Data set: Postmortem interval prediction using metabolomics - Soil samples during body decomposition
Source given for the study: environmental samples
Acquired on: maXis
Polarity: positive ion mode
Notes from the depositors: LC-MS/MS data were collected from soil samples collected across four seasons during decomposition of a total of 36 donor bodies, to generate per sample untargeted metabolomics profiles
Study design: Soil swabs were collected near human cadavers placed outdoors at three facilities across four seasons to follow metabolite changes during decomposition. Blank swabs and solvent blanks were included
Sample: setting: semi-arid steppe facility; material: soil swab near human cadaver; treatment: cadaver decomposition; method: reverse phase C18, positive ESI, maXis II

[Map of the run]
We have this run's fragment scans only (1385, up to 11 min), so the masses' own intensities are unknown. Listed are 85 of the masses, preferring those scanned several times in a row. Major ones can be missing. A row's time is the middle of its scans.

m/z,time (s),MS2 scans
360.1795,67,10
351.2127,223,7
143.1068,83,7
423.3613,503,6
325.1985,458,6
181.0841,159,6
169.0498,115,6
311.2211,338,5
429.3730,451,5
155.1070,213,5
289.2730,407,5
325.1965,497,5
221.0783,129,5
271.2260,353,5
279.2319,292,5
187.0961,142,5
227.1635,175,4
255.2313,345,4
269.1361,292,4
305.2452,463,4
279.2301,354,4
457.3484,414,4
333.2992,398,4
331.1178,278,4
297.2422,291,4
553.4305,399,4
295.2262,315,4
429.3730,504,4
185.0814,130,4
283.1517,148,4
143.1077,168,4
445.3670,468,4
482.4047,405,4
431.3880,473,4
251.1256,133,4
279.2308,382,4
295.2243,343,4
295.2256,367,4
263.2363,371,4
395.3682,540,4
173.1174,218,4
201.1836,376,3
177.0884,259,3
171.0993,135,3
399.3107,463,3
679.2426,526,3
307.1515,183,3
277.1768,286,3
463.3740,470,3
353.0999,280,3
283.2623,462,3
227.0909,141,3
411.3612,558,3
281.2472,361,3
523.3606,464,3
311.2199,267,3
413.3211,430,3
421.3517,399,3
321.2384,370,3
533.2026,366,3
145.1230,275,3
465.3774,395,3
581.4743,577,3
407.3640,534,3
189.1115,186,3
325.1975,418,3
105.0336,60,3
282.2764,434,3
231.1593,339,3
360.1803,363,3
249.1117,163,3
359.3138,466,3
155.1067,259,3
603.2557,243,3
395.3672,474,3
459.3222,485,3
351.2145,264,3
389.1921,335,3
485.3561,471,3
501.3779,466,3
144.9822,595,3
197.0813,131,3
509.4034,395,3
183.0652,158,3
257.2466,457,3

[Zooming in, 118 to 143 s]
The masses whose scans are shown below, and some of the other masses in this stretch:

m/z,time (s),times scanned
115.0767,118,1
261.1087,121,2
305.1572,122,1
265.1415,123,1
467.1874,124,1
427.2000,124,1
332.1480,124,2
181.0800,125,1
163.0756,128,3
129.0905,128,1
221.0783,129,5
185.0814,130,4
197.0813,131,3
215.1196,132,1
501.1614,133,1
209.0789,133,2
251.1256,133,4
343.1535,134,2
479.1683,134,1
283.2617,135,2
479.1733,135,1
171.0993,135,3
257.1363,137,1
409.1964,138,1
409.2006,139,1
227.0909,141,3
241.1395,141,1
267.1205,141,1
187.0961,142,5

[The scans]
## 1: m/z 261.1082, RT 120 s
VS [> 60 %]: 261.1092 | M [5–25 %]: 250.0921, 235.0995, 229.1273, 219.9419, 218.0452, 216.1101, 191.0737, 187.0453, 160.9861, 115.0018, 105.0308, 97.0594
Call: The ion is C13H18NaO4+. This ion alone may not settle the call.

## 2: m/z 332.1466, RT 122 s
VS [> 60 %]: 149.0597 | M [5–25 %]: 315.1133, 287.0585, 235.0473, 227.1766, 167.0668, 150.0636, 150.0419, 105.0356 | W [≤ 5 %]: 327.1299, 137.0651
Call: Ion C18H22NO5+, likely [M+NH4]+ of C18H18O5; structure open. A better scan would help confirm this. (p = 0.71).
Peak assignments:
  149.0597 = C9H9O2+
Possible structures for C18H18O5 [M+NH4]+ (probability):
  Diethylene glycol dibenzoate, O=C(OCCOCCOC(=O)c1ccccc1)c1ccccc1 0.32
  none of these 0.68

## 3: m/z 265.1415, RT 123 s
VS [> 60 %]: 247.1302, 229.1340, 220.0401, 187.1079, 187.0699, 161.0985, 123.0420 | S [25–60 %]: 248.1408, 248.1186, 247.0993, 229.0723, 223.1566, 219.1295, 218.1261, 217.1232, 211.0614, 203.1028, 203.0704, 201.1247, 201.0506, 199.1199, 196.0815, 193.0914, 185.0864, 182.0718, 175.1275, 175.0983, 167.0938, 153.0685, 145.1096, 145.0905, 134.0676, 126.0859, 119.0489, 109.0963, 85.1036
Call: Tentative composition C15H21O4+. A better scan would help confirm this.

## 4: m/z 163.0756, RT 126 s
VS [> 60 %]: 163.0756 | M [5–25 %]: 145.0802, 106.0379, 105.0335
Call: Tentative composition C10H11O2+. (p = 0.87).
Peak assignments:
  163.0756 = precursor
  105.0335 = C7H5O+
Possible structures for C10H10O2 [M+H]+ (probability):
  Benzoylacetone, CC(=O)CC(=O)c1ccccc1 0.43
  Allyl benzoate, C=CCOC(=O)c1ccccc1 0.05
  none of these 0.52

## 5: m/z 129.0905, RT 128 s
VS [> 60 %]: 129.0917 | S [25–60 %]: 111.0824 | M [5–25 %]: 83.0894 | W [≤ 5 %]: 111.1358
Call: Ion C7H13O2+, likely [M+H]+ of C7H12O2; structure open.

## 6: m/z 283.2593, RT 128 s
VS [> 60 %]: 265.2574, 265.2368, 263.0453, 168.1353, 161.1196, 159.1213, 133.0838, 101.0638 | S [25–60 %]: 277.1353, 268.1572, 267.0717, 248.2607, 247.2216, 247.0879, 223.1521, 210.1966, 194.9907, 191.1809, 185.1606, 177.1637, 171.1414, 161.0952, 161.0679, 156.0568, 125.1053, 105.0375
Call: Tentative composition C18H35O2+. A better scan would help confirm this. Much of the strong signal is not assigned to this ion.

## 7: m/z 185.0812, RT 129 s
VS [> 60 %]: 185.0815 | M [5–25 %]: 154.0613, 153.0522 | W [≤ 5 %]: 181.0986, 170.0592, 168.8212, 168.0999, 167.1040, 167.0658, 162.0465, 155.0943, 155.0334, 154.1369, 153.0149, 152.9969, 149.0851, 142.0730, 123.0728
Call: Tentative composition C9H13O4+.

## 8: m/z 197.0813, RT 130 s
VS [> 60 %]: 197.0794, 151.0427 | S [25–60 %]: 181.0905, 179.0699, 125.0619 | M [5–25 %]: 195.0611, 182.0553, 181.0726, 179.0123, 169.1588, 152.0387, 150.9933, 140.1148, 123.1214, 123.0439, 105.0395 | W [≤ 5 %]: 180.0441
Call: Tentative composition C10H13O4+. A better scan would help confirm this. Much of the strong signal is not assigned to this ion.

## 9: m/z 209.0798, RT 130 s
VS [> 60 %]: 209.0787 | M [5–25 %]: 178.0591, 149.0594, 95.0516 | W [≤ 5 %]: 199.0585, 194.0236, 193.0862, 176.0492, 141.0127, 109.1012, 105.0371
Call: Tentative composition C11H13O4+. A better scan would help confirm this.

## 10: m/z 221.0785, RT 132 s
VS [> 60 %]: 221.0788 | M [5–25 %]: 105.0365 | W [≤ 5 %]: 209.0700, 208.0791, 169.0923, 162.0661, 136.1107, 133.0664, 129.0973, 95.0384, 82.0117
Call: Tentative composition C10H14NaO4+. This ion alone may not settle the call.

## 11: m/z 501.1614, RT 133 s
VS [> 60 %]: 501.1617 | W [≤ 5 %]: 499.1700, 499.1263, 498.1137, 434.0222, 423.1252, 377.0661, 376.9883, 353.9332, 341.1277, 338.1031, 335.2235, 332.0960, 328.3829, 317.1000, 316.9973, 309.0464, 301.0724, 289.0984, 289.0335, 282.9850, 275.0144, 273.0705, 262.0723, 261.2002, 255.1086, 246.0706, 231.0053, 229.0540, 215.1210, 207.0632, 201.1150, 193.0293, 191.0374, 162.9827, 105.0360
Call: Tentative composition C20H30NaO13+. This ion alone may not settle the call.

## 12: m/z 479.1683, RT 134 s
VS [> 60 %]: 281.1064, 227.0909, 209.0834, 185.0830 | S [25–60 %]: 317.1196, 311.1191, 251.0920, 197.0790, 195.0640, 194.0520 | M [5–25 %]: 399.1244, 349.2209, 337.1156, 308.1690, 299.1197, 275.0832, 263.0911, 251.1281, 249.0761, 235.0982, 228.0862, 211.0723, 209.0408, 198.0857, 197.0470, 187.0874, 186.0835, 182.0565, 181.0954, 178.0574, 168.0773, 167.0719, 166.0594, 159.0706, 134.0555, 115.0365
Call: The ion is C20H31O13+. A better scan would help confirm this.

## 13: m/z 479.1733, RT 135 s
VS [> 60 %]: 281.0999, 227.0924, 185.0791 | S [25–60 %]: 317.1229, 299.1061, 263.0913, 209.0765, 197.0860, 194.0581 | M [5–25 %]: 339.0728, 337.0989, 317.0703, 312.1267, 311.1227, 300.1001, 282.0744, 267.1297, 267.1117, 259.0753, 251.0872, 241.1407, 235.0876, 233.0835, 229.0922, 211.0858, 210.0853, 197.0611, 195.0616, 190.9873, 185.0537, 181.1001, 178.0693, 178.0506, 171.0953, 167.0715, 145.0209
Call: Ion C20H31O13+, likely [M+H]+ of C20H30O13; structure open. (p = 0.81).
Peak assignments:
  337.0989 = C9H21O13+
  317.1229 = C14H21O8+
  317.0703 = C9H17O12+
  281.0999 = C14H17O6+
  263.0913 = C14H15O5+
  259.0753 = C18H11O2+
  241.1407 = C13H21O4+
  229.0922 = C7H17O8+
  227.0924 = C11H15O5+
  197.0611 = C13H9O2+
  185.0791 = C9H13O4+
  181.1001 = C14H13+
  167.0715 = C9H11O3+
Possible structures for C20H30O13 [M+H]+ (probability):
  Kelampayoside A, COc1cc(OC2OC(COC3OCC(O)(CO)C3O)C(O)C(O)C2O)cc(OC)c1OC 0.13
  COc1cc(OC2OC(COC3OCC(O)C(O)C3O)C(O)C(O)C2O)cc(OC)c1OC 0.06
  COc1cc(OC2OC(COC3OC(CO)C(O)C3O)C(O)C(O)C2O)cc(OC)c1OC 0.03
  none of these 0.78

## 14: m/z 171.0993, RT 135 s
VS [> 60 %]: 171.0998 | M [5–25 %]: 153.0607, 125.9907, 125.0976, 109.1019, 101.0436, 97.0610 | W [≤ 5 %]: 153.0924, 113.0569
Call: Tentative composition C9H15O3+. A better scan would help confirm this.

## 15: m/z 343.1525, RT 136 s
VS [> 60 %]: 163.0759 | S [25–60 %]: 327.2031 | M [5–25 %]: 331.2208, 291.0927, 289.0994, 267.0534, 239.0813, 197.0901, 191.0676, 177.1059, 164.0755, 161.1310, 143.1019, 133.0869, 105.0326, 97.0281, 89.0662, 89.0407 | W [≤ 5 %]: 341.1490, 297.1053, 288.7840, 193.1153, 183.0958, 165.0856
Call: [M+H]+ of C20H22O5; probably Di(propylene glycol) dibenzoate, CC(COCC(C)OC(=O)c1ccccc1)OC(=O)c1ccccc1 or a near isomer. (p = 0.74).
Peak assignments:
  163.0759 = C10H11O2+
  161.1310 = C12H17+
  105.0326 = C7H5O+
  97.0281 = C5H5O2+
Possible structures for C20H22O5 [M+H]+ (probability):
  Di(propylene glycol) dibenzoate, CC(COCC(C)OC(=O)c1ccccc1)OC(=O)c1ccccc1 0.43
  none of these 0.57

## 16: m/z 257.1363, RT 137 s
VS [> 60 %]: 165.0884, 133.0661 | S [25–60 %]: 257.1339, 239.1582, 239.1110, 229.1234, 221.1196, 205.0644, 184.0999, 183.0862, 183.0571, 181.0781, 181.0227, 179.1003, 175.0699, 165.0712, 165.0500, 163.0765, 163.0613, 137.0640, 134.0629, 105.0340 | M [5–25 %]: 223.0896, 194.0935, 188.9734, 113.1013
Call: Tentative composition C13H21O5+. A better scan would help confirm this. Much of the strong signal is not assigned to this ion.

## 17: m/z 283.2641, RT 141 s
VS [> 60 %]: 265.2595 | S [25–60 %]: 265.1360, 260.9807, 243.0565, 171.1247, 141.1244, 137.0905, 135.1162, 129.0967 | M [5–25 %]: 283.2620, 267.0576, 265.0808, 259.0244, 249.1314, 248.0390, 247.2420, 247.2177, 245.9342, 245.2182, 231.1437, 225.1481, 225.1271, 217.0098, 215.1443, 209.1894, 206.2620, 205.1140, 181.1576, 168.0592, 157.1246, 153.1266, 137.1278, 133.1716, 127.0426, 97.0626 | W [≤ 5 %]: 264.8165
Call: Tentative composition C18H35O2+. A better scan would help confirm this.

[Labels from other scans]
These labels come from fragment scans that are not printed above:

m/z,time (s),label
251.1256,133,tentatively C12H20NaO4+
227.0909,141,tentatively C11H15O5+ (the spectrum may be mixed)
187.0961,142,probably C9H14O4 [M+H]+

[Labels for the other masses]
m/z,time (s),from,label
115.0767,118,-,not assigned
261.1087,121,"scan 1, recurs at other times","probably C13H18NaO4+ (perhaps background, or a peak's tail)"
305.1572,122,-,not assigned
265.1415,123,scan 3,tentatively C15H21O4+
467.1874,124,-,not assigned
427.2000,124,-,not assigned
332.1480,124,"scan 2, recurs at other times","probably C18H18O5 [M+NH4]+ (perhaps background, or a peak's tail)"
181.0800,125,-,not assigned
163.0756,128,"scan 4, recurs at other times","tentatively C10H11O2+ (perhaps background, or a peak's tail)"
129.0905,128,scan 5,probably C7H12O2 [M+H]+
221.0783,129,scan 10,tentatively C10H14NaO4+
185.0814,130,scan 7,tentatively C9H13O4+
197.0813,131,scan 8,tentatively C10H13O4+ (the spectrum may be mixed)
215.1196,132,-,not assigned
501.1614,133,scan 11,tentatively C20H30NaO13+
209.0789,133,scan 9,tentatively C11H13O4+
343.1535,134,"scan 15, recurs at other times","likely Di(propylene glycol) dibenzoate or an isomer, C20H22O5 [M+H]+, usually a lab contaminant (perhaps background, or a peak's tail)"
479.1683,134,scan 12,probably C20H31O13+
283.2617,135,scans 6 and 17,tentatively C18H35O2+ (the spectrum may be mixed)
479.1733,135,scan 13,probably C20H30O13 [M+H]+
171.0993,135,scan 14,tentatively C9H15O3+
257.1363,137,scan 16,tentatively C13H21O5+ (the spectrum may be mixed)
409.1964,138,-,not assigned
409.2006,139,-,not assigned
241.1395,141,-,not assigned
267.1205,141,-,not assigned